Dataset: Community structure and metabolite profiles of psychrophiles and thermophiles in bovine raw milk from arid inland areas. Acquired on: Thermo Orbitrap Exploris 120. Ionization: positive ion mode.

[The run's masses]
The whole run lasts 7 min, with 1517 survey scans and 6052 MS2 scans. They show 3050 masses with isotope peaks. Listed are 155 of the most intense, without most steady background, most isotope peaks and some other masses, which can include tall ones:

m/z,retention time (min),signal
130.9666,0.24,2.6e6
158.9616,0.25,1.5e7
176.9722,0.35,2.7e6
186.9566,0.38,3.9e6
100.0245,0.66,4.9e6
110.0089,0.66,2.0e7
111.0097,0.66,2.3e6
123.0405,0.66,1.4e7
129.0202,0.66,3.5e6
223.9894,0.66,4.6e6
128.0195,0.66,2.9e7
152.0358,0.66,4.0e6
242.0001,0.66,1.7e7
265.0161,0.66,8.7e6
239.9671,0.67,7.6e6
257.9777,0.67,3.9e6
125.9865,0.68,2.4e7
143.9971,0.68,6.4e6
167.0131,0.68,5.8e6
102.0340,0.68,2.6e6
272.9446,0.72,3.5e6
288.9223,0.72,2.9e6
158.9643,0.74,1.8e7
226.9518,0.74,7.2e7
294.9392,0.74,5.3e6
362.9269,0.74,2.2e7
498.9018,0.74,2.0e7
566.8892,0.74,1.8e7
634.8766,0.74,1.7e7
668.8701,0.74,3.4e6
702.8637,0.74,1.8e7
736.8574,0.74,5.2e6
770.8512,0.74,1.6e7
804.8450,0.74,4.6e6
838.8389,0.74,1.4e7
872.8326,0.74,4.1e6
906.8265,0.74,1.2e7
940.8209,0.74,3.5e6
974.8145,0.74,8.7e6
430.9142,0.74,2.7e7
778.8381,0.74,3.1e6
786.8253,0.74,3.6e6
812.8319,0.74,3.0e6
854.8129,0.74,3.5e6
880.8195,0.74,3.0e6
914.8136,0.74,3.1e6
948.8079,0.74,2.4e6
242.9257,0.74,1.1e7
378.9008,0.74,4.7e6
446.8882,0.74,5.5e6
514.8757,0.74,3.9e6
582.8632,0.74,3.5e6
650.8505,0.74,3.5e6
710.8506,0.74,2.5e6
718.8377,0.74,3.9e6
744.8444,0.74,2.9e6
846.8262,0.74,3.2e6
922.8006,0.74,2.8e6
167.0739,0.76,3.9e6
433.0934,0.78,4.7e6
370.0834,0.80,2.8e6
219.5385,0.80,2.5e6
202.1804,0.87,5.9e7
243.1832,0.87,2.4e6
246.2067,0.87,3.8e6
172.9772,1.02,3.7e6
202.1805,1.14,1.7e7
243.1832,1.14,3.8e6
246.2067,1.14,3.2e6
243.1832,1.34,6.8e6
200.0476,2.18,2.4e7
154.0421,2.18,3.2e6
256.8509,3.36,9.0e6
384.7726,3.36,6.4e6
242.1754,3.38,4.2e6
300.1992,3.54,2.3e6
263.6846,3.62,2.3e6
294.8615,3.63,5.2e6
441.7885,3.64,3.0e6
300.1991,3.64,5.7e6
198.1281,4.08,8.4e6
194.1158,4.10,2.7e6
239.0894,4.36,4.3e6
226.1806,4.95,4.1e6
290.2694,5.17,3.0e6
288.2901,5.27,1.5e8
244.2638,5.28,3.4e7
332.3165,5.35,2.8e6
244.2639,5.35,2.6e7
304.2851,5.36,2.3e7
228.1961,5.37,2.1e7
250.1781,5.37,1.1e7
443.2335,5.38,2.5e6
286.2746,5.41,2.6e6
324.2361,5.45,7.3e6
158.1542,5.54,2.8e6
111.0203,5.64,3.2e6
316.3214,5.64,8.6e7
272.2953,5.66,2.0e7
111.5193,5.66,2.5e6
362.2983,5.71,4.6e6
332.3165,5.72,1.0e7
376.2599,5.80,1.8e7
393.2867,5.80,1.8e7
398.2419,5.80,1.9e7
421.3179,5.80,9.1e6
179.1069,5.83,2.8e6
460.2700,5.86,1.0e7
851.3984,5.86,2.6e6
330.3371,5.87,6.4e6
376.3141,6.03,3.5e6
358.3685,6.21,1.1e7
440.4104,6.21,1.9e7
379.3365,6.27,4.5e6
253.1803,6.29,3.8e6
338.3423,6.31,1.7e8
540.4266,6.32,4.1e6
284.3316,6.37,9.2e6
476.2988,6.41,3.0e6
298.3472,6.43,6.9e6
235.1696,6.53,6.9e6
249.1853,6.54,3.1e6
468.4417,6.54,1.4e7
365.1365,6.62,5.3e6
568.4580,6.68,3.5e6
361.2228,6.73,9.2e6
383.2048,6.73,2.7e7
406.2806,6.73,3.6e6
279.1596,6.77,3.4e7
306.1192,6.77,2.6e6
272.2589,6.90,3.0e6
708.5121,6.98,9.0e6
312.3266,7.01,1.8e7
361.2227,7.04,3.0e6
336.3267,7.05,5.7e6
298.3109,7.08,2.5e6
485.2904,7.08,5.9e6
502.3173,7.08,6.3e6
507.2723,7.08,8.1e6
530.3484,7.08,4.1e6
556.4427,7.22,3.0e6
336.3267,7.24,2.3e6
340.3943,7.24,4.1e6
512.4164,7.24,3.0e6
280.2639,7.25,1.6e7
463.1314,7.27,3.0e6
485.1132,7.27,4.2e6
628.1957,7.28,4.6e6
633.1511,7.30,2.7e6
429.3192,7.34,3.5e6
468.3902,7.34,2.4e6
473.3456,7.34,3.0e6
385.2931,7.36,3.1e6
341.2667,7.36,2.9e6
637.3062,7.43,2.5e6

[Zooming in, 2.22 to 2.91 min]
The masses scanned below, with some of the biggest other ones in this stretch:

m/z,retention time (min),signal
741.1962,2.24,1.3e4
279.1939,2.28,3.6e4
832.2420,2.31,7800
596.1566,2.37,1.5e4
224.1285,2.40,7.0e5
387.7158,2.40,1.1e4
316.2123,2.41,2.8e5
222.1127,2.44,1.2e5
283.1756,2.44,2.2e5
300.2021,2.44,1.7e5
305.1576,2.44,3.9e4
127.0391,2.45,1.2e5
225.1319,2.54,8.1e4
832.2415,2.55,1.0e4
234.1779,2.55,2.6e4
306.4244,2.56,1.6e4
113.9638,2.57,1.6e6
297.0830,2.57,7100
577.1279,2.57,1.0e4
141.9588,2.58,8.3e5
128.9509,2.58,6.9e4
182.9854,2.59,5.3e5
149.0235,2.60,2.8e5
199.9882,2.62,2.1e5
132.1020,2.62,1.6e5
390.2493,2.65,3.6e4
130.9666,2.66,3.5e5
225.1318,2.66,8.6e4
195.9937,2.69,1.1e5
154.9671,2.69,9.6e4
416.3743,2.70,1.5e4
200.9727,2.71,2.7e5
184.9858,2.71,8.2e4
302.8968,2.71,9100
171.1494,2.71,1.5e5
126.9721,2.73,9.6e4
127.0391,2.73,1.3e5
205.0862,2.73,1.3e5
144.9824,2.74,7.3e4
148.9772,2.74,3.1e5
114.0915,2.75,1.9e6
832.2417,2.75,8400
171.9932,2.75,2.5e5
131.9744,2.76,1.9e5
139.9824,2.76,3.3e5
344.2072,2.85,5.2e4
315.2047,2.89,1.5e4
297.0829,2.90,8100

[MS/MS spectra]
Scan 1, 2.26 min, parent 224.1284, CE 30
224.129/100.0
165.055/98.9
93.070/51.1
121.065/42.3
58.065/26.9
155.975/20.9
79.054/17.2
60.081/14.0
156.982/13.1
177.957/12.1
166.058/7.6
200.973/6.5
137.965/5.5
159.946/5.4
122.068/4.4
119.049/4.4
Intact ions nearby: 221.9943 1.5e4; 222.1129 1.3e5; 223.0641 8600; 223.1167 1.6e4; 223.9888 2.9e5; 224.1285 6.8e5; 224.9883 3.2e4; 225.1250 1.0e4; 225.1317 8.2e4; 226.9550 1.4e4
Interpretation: The ion is C12H18NO3+.
Fragment ions: 58.065: C3H8N+ (loss of C9H10O3); 60.081: C3H10N+ (loss of C9H8O3); 79.054: C6H7+ (loss of C6H11NO3); 93.070: C7H9+ (loss of C5H9NO3); 119.049: C8H7O+ (loss of C4H11NO2); 121.065: C8H9O+ (loss of C4H9NO2); 165.055: C9H9O3+ (loss of C3H9N); 224.129: C12H18NO3+ (precursor)

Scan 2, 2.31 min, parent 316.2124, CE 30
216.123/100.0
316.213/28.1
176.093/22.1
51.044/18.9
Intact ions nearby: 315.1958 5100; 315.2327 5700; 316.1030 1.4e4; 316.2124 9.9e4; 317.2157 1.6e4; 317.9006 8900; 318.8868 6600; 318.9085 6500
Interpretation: The ion is C16H30NO5+.
Fragment ions: 176.093: C7H14NO4+ (loss of C9H16O); 216.123: C10H18NO4+ (loss of C6H12O); 316.213: C16H30NO5+ (precursor)
Possible structures for C16H29NO5 [M+H]+ (probability): COC(=O)CCC(=O)OCCN1C(C)(C)CC(O)CC1(C)C 0.09; C=C(CC(=O)OC)OOCCN1C(C)(C)CC(O)CC1(C)C 0.04; not listed 0.87

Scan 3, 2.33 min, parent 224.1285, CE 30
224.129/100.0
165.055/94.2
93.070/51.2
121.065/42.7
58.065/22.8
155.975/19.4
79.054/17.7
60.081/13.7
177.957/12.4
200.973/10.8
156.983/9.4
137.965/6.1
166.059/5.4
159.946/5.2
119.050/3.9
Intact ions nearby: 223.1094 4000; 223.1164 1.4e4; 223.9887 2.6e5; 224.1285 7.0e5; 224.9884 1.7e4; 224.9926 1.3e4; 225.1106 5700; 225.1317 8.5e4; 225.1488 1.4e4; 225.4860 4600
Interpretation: The ion is C12H18NO3+.
Fragment ions: 58.065: C3H8N+ (loss of C9H10O3); 60.081: C3H10N+ (loss of C9H8O3); 79.054: C6H7+ (loss of C6H11NO3); 93.070: C7H9+ (loss of C5H9NO3); 119.050: C8H7O+ (loss of C4H11NO2); 121.065: C8H9O+ (loss of C4H9NO2); 165.055: C9H9O3+ (loss of C3H9N); 224.129: C12H18NO3+ (precursor)

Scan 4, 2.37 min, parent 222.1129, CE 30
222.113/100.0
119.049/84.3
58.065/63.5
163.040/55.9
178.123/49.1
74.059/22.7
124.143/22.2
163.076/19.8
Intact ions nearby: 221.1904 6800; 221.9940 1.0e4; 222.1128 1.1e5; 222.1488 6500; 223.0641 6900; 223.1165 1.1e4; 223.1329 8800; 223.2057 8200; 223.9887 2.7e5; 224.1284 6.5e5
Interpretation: The ion is C12H16NO3+.
Fragment ions: 58.065: C3H8N+ (loss of C9H8O3); 74.059: C3H8NO+ (loss of C9H8O2); 119.049: C8H7O+ (loss of C4H9NO2); 163.040: C9H7O3+ (loss of C3H9N); 163.076: C10H11O2+ (loss of C2H5NO); 178.123: C11H16NO+ (loss of CO2); 222.113: C12H16NO3+ (precursor)
Possible structures for C12H16NO3 [M]+ (probability): C[N+](C)(C)CC(=O)c1ccc(C(=O)O)cc1 (in silico) 0.09; C[N+](C)(C)C(C(=O)O)C(=O)c1ccccc1 (in silico) 0.07; not listed 0.84

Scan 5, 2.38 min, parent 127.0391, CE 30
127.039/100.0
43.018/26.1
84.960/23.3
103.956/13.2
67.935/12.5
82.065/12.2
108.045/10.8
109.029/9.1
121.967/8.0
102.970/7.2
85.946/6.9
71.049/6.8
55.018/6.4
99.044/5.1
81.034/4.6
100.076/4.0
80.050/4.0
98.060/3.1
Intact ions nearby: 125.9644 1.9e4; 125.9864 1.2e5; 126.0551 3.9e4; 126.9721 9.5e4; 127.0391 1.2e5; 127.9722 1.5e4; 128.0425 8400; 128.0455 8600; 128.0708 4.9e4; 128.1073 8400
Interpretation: The ion is C6H7O3+. The spectrum may be mixed.

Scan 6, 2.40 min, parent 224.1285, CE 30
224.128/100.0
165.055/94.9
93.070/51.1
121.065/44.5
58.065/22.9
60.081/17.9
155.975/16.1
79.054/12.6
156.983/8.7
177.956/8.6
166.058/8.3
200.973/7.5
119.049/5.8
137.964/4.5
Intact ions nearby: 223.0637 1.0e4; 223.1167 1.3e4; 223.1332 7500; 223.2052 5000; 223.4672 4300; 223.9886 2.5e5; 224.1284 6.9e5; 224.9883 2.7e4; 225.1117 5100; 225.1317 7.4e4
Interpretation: The ion is C12H18NO3+.
Fragment ions: 58.065: C3H8N+ (loss of C9H10O3); 60.081: C3H10N+ (loss of C9H8O3); 79.054: C6H7+ (loss of C6H11NO3); 93.070: C7H9+ (loss of C5H9NO3); 119.049: C8H7O+ (loss of C4H11NO2); 121.065: C8H9O+ (loss of C4H9NO2); 165.055: C9H9O3+ (loss of C3H9N); 224.128: C12H18NO3+ (precursor)

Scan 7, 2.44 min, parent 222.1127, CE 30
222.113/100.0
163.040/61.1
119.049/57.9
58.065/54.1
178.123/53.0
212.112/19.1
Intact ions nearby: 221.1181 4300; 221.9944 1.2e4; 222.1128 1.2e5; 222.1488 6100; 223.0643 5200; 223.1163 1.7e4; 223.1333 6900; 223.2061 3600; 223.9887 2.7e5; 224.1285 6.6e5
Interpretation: The ion is C12H16NO3+.
Fragment ions: 58.065: C3H8N+ (loss of C9H8O3); 119.049: C8H7O+ (loss of C4H9NO2); 163.040: C9H7O3+ (loss of C3H9N); 178.123: C11H16NO+ (loss of CO2); 222.113: C12H16NO3+ (precursor)

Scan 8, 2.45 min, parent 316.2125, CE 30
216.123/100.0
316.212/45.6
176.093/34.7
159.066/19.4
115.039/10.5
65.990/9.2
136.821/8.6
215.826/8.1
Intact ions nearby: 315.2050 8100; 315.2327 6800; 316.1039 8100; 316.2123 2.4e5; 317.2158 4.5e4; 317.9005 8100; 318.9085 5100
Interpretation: Tentatively COC(=O)CCC(=O)OCCN1C(C)(C)CC(O)CC1(C)C (C16H29NO5, [M+H]+).
Fragment ions: 115.039: C5H7O3+; 159.066: C7H11O4+ (loss of C9H19NO); 176.093: C7H14NO4+ (loss of C9H16O); 216.123: C10H18NO4+ (loss of C6H12O); 316.212: C16H30NO5+ (precursor)
Possible structures for C16H29NO5 [M+H]+ (probability): COC(=O)CCC(=O)OCCN1C(C)(C)CC(O)CC1(C)C 0.63; C=C(CC(=O)OC)OOCCN1C(C)(C)CC(O)CC1(C)C 0.06; COC(=O)CCC(=O)OCCN1C(C)(C)CCC(O)C1(C)C 0.03; not listed 0.28

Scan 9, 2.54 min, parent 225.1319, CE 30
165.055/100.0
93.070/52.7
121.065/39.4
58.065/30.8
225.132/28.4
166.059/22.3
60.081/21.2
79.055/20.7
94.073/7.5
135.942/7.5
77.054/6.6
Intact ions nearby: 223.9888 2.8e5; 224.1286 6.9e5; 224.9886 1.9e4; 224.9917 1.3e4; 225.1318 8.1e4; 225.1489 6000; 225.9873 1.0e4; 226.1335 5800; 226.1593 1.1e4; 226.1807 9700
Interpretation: The ion is C12H18NO3+. What was isolated is the M+1 isotope of that ion.

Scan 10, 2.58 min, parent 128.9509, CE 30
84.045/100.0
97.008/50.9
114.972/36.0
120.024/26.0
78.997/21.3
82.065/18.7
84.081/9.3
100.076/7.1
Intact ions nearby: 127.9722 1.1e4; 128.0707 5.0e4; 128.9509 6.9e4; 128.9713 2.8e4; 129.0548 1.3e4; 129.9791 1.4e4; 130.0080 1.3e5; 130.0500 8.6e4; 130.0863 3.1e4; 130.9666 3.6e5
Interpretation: No confident match or formula.

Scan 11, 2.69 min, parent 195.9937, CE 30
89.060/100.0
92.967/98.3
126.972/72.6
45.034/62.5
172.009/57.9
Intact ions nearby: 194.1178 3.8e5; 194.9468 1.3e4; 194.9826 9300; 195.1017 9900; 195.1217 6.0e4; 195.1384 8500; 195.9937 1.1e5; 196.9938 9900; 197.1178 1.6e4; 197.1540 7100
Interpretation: Reads as inorganic or metal-containing ion. This scan alone may not settle the call.

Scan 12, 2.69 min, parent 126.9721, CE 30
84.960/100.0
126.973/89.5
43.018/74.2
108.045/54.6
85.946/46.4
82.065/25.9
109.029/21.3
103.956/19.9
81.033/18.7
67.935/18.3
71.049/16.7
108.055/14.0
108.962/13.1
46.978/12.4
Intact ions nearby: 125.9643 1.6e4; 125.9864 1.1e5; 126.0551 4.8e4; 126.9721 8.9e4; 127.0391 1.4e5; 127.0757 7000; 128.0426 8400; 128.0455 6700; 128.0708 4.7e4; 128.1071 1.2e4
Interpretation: Reads as inorganic or metal-containing ion. The spectrum may be mixed.

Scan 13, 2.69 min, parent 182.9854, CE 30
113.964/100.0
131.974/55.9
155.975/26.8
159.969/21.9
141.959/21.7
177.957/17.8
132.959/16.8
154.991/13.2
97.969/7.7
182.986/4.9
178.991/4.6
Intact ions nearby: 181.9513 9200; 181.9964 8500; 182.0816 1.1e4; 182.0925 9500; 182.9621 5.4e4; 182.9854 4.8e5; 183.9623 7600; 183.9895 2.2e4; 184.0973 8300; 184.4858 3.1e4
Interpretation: Reads as inorganic or metal-containing ion.

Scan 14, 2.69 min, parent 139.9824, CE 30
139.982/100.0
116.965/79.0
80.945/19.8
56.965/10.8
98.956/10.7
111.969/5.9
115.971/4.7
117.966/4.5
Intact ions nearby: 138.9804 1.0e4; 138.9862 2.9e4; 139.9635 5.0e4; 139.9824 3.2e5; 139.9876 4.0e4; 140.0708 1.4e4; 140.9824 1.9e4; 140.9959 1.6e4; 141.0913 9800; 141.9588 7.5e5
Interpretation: Reads as inorganic or metal-containing ion.

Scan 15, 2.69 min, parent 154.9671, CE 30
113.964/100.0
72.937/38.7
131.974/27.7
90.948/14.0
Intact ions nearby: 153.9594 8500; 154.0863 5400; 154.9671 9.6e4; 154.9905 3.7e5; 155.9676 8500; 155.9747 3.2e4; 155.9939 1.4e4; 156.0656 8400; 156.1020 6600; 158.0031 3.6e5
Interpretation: Reads as inorganic or metal-containing ion. The spectrum may be mixed.

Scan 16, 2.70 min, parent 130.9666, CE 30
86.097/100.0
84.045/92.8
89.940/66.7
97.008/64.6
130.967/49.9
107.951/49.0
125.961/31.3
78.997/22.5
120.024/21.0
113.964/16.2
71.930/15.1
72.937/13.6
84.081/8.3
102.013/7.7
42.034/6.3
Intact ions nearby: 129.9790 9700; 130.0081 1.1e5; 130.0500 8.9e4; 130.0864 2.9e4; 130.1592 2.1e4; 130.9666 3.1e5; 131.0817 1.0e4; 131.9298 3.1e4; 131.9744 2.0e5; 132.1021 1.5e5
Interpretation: No confident match or formula.

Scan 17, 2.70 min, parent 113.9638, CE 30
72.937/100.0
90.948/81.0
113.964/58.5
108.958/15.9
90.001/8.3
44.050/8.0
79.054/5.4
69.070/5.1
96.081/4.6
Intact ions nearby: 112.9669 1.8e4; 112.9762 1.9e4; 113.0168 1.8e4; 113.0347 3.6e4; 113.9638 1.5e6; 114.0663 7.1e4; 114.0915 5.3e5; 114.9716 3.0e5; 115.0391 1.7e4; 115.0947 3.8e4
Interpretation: Likely iron adduct ion: FeC2H4NO+.

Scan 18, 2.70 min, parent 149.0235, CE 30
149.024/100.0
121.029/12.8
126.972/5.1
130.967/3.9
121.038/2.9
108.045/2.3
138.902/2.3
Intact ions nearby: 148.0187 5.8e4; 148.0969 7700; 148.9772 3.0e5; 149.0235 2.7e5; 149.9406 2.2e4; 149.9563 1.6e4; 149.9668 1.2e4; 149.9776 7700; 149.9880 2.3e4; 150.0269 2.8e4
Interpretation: Tentative composition C8H5O3+. Possibly formed in the source. The spectrum may be mixed.

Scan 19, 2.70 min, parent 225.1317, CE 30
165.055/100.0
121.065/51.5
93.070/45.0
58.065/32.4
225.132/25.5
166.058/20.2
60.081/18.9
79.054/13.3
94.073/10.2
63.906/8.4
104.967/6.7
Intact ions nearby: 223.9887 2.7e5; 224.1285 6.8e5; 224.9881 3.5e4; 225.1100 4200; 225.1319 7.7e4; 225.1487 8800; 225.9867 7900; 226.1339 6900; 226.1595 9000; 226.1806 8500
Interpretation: The ion is C12H18NO3+. What was isolated is the M+1 isotope of that ion.

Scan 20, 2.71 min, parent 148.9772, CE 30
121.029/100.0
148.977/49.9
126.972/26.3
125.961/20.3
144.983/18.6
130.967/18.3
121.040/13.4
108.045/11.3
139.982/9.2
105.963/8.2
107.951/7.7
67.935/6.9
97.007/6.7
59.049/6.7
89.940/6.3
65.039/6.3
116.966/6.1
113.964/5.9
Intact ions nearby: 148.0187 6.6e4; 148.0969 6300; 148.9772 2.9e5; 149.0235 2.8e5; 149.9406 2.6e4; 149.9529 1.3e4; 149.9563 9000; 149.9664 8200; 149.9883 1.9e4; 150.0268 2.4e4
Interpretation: Likely iron adduct ion: FeC3H6N2Na+. This scan alone may not settle the call.

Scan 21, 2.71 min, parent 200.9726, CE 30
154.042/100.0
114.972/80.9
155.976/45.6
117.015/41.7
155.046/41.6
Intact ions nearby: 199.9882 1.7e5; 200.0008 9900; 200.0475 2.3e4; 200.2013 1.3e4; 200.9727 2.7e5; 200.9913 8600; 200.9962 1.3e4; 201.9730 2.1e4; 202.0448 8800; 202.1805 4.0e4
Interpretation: Reads as inorganic or metal-containing ion. This scan alone may not settle the call.

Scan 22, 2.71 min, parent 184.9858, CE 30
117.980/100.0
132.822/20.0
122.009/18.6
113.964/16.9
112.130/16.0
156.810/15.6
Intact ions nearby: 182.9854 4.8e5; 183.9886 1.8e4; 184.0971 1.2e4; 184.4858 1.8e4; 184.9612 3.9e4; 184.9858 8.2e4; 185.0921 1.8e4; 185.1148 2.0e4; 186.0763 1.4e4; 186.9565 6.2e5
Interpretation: Reads as inorganic or metal-containing ion. The spectrum may be mixed.

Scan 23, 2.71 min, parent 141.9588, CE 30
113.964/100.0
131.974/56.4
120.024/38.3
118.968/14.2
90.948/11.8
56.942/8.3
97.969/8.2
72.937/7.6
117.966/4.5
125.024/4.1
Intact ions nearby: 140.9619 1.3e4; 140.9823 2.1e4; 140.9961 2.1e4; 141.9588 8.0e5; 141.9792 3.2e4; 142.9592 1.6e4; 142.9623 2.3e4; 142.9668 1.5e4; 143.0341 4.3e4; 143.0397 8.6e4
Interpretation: Reads as inorganic or metal-containing ion.

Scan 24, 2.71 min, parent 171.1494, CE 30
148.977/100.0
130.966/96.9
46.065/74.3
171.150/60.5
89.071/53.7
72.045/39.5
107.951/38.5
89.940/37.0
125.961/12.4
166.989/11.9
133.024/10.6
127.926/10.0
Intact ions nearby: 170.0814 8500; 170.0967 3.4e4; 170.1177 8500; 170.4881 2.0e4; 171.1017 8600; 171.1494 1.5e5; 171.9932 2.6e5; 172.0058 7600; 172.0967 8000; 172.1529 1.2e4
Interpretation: Tentative composition C9H19N2O+. Some main peaks are unassigned, so the spectrum may be mixed.

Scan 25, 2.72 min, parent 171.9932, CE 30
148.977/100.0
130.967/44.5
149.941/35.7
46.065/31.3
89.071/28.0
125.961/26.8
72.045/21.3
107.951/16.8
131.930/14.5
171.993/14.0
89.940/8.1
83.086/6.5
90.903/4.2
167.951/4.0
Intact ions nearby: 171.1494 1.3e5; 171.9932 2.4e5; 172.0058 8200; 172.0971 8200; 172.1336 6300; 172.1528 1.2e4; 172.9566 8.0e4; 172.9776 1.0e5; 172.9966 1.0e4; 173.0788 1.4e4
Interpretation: Reads as inorganic or metal-containing ion.

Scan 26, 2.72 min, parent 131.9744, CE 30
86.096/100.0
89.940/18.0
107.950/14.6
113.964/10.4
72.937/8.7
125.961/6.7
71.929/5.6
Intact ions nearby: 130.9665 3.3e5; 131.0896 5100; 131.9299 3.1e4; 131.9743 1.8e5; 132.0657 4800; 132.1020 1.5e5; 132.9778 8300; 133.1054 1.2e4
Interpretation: Likely iron adduct ion: FeC2H6NO2+. This scan alone may not settle the call. The spectrum may be mixed.

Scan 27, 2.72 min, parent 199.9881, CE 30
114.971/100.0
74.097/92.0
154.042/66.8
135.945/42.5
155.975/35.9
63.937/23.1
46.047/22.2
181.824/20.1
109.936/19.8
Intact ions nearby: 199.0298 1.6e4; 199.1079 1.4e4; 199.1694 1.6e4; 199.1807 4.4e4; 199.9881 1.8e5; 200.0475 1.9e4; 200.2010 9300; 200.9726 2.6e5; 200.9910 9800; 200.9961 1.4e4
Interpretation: Reads as metal adduct ion.

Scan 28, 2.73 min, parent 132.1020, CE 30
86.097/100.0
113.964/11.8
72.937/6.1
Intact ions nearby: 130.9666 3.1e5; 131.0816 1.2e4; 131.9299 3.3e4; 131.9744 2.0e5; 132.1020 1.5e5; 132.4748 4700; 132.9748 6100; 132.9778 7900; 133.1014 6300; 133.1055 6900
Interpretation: Likely formula C6H13NO2 ([M+H]+, ion C6H14NO2+). Class: Carboxylic acids and derivatives. The spectrum may be mixed.
Fragment ions: 86.097: C5H12N+ (loss of CH2O2)

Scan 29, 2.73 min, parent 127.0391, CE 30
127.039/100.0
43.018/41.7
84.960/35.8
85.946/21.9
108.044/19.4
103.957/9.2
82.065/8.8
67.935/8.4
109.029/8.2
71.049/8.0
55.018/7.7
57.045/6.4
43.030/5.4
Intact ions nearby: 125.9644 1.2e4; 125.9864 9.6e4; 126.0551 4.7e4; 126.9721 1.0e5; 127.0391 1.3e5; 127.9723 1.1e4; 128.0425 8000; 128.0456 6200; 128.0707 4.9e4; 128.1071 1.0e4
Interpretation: The ion is C6H7O3+. The spectrum may be mixed.

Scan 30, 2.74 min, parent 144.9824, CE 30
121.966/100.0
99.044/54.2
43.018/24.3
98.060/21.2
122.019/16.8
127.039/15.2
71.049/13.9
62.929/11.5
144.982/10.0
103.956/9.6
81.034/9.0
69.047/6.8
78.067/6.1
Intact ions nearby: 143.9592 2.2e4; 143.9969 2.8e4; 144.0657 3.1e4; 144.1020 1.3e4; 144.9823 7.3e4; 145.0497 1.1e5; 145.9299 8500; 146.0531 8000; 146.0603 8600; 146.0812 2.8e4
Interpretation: Reads as inorganic or metal-containing ion. This scan alone may not settle the call. The spectrum may be mixed.

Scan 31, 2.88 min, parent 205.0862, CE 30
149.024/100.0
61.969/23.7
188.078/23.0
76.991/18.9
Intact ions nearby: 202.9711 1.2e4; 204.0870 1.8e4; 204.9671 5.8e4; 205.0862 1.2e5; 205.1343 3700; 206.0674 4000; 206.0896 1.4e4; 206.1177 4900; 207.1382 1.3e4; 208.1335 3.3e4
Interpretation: The ion is C12H13O3+.
Fragment ions: 149.024: C8H5O3+ (loss of C4H8)
Possible structures for C12H14O4 [M+H-H2O]+ (probability): Monobutyl phthalate, CCCCOC(=O)c1ccccc1C(=O)O 0.12; not listed 0.88

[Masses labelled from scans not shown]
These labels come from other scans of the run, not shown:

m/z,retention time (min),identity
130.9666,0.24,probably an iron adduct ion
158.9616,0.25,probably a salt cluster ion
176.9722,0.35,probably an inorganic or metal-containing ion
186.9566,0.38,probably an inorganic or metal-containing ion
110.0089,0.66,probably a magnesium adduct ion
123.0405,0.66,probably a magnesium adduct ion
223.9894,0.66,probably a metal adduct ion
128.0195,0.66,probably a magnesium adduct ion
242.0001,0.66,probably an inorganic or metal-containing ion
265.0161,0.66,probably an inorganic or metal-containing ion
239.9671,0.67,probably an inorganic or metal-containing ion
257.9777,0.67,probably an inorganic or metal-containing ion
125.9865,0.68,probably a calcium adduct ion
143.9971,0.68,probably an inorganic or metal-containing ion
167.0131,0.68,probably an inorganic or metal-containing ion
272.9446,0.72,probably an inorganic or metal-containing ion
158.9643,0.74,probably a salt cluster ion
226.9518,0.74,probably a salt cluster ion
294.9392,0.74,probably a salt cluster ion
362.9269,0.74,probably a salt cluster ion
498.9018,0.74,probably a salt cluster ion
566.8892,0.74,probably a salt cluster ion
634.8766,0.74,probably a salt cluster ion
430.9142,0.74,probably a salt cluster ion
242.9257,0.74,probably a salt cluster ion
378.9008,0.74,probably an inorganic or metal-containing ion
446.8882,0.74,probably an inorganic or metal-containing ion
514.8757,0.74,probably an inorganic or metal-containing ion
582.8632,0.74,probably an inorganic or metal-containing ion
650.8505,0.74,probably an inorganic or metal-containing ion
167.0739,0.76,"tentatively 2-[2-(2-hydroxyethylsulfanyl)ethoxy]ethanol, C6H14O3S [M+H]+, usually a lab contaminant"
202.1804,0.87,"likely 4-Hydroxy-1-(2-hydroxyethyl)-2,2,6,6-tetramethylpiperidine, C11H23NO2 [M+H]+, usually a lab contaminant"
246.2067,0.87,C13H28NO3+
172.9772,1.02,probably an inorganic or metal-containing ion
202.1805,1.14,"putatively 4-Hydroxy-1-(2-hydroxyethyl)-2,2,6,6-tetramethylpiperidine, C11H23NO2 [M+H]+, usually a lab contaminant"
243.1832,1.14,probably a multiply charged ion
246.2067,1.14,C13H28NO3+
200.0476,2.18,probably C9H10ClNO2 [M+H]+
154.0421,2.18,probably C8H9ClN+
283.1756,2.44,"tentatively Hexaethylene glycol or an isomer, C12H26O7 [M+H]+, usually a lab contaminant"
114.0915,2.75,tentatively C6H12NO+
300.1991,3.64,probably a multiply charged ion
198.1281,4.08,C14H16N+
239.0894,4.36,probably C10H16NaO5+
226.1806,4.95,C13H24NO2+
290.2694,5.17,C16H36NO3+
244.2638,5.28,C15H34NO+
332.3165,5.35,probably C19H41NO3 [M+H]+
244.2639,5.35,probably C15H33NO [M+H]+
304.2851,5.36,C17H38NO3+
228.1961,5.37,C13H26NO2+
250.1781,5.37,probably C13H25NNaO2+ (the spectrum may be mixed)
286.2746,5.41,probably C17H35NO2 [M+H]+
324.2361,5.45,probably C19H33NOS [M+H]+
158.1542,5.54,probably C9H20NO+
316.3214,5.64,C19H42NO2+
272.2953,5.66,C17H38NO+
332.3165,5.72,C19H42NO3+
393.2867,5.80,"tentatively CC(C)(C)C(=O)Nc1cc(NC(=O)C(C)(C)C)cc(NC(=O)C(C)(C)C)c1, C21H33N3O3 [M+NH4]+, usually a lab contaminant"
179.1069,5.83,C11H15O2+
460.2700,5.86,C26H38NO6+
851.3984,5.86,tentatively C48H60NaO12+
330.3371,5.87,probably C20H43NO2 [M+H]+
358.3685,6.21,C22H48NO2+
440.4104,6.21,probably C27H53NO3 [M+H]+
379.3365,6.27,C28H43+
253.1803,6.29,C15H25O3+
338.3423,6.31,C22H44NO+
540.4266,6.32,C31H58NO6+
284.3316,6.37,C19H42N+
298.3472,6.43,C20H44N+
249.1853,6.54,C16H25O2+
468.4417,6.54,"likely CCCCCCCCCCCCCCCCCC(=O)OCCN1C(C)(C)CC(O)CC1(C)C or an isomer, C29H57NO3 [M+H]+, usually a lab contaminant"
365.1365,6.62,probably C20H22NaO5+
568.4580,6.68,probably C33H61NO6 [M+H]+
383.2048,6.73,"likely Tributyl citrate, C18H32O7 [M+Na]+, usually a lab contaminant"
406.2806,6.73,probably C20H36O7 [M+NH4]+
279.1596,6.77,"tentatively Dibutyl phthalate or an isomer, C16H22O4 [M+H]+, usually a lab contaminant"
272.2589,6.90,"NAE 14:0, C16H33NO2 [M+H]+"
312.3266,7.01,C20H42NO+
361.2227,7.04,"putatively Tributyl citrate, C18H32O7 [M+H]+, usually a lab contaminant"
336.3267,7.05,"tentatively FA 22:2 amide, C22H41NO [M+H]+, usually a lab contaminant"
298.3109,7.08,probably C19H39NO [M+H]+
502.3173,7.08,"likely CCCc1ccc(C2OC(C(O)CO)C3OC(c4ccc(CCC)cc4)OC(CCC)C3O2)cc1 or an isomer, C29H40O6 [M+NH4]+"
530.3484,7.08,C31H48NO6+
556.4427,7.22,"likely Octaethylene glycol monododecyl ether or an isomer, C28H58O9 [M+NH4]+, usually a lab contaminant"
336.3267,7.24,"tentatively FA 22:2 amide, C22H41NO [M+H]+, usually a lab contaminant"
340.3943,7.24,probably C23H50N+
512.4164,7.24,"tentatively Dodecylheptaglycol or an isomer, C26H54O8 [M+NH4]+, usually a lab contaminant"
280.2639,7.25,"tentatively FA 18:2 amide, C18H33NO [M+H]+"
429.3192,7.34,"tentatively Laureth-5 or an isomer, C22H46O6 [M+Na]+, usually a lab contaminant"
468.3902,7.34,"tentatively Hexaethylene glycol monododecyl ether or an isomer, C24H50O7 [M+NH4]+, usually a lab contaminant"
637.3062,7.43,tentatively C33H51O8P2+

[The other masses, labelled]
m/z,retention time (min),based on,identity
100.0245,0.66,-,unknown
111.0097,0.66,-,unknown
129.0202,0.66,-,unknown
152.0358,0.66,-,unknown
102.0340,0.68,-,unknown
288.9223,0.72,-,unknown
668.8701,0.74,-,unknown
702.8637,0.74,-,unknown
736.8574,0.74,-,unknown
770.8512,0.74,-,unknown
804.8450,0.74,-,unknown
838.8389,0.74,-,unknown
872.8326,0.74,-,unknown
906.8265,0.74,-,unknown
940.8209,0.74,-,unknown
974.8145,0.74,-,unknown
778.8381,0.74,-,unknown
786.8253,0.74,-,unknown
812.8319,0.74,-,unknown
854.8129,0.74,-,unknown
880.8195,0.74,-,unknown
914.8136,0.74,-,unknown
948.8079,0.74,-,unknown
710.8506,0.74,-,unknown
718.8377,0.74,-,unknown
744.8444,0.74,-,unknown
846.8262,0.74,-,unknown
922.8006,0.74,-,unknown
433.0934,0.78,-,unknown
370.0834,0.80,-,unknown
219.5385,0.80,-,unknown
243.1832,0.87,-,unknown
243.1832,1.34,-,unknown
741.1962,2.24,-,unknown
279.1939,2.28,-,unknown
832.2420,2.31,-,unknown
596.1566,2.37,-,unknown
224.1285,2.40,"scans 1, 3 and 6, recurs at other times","C12H18NO3+ (perhaps background, or a peak's tail)"
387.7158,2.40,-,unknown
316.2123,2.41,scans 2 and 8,"tentatively COC(=O)CCC(=O)OCCN1C(C)(C)CC(O)CC1(C)C, C16H29NO5 [M+H]+, usually a lab contaminant"
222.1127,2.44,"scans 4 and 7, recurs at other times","C12H16NO3+ (perhaps background, or a peak's tail)"
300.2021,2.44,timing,"probably [M+NH4]+ of the molecule that gives 283.1756 (tentatively Hexaethylene glycol or an isomer), usually a lab contaminant"
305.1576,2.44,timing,"probably [M+Na]+ of the molecule that gives 283.1756 (tentatively Hexaethylene glycol or an isomer), usually a lab contaminant"
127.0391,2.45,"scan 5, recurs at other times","probably C6H7O3+ (the spectrum may be mixed) (perhaps background, or a peak's tail)"
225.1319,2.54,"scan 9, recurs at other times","perhaps an isotope peak of C12H18NO3+ (perhaps background, or a peak's tail)"
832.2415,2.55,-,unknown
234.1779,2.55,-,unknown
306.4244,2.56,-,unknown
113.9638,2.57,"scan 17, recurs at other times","probably an iron adduct ion (perhaps background, or a peak's tail)"
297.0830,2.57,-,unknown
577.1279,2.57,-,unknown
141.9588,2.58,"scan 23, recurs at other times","probably an inorganic or metal-containing ion (perhaps background, or a peak's tail)"
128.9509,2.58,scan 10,unknown
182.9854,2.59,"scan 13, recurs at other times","probably an inorganic or metal-containing ion (perhaps background, or a peak's tail)"
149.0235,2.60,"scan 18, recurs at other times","tentatively C8H5O3+ (the spectrum may be mixed) (perhaps background, or a peak's tail)"
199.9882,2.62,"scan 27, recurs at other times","probably a metal adduct ion (perhaps background, or a peak's tail)"
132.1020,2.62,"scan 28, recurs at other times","probably C6H13NO2 [M+H]+ (the spectrum may be mixed) (perhaps background, or a peak's tail)"
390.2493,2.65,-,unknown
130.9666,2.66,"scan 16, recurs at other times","unknown (perhaps background, or a peak's tail)"
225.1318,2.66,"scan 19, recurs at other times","perhaps an isotope peak of C12H18NO3+ (perhaps background, or a peak's tail)"
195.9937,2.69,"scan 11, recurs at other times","probably an inorganic or metal-containing ion (perhaps background, or a peak's tail)"
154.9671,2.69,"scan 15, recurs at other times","probably an inorganic or metal-containing ion (perhaps background, or a peak's tail)"
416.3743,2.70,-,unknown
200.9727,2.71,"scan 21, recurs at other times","probably an inorganic or metal-containing ion (perhaps background, or a peak's tail)"
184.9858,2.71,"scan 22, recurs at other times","probably an inorganic or metal-containing ion (perhaps background, or a peak's tail)"
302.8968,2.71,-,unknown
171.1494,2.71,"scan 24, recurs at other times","tentatively C9H19N2O+ (the spectrum may be mixed) (perhaps background, or a peak's tail)"
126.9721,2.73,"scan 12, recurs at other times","probably an inorganic or metal-containing ion (perhaps background, or a peak's tail)"
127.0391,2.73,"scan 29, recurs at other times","probably C6H7O3+ (the spectrum may be mixed) (perhaps background, or a peak's tail)"
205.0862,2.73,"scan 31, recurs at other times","C12H13O3+ (perhaps background, or a peak's tail)"
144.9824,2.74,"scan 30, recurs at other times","probably an inorganic or metal-containing ion (perhaps background, or a peak's tail)"
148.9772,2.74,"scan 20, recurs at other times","probably an iron adduct ion (perhaps background, or a peak's tail)"
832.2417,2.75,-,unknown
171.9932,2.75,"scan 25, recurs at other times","probably an inorganic or metal-containing ion (perhaps background, or a peak's tail)"
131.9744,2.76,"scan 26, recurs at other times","probably an iron adduct ion (perhaps background, or a peak's tail)"
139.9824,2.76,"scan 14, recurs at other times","probably an inorganic or metal-containing ion (perhaps background, or a peak's tail)"
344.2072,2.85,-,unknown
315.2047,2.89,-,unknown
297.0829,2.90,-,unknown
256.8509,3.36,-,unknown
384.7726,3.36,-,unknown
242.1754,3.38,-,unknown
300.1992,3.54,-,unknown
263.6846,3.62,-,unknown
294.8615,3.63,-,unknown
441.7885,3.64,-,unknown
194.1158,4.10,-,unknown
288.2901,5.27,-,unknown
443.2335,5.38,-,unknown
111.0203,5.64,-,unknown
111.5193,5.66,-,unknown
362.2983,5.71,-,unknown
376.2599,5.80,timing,"probably [M+H]+ of the molecule that gives 393.2867 (C21H33N3O3), usually a lab contaminant"
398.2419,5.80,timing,"probably [M+Na]+ of the molecule that gives 393.2867 (C21H33N3O3), usually a lab contaminant"
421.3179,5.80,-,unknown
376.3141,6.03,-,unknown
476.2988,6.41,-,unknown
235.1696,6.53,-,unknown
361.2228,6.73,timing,"probably [M+H]+ of the molecule that gives 383.2048 (likely Tributyl citrate), usually a lab contaminant"
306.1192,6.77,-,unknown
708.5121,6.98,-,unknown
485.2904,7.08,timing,probably [M+H]+ of the molecule that gives 502.3173 (C29H40O6)
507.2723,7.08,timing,probably [M+Na]+ of the molecule that gives 502.3173 (C29H40O6)
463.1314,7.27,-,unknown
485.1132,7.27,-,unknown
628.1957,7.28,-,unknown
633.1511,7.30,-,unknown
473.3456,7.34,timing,"probably [M+Na]+ of the molecule that gives 468.3902 (tentatively Hexaethylene glycol monododecyl ether or an isomer), usually a lab contaminant"
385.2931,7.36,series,"probably a PEG-type polymer or detergent, in a series 44.026 Da apart in neutral mass"
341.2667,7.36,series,"probably a PEG-type polymer or detergent, in a series 44.026 Da apart in neutral mass"

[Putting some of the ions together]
- At 2.44 min, 3 masses probably come from one molecule, tentatively Hexaethylene glycol or an isomer (C12H26O7), usually a lab contaminant: 283.1756 [M+H]+, 305.1576 [M+Na]+ and 300.2021 [M+NH4]+.
- At 5.80 min, 3 masses probably come from one molecule, tentatively CC(C)(C)C(=O)Nc1cc(NC(=O)C(C)(C)C)cc(NC(=O)C(C)(C)C)c1 (C21H33N3O3), usually a lab contaminant: 393.2867 [M+NH4]+, 376.2599 [M+H]+ and 398.2419 [M+Na]+.
- At 6.73 min, 2 masses probably come from one molecule, likely Tributyl citrate (C18H32O7), usually a lab contaminant: 383.2048 [M+Na]+ and 361.2228 [M+H]+.
- At 7.08 min, 3 masses probably come from one molecule, likely CCCc1ccc(C2OC(C(O)CO)C3OC(c4ccc(CCC)cc4)OC(CCC)C3O2)cc1 or an isomer (C29H40O6): 502.3173 [M+NH4]+, 485.2904 [M+H]+ and 507.2723 [M+Na]+.
- At 7.34 min, 2 masses probably come from one molecule, tentatively Hexaethylene glycol monododecyl ether or an isomer (C24H50O7), usually a lab contaminant: 468.3902 [M+NH4]+ and 473.3456 [M+Na]+.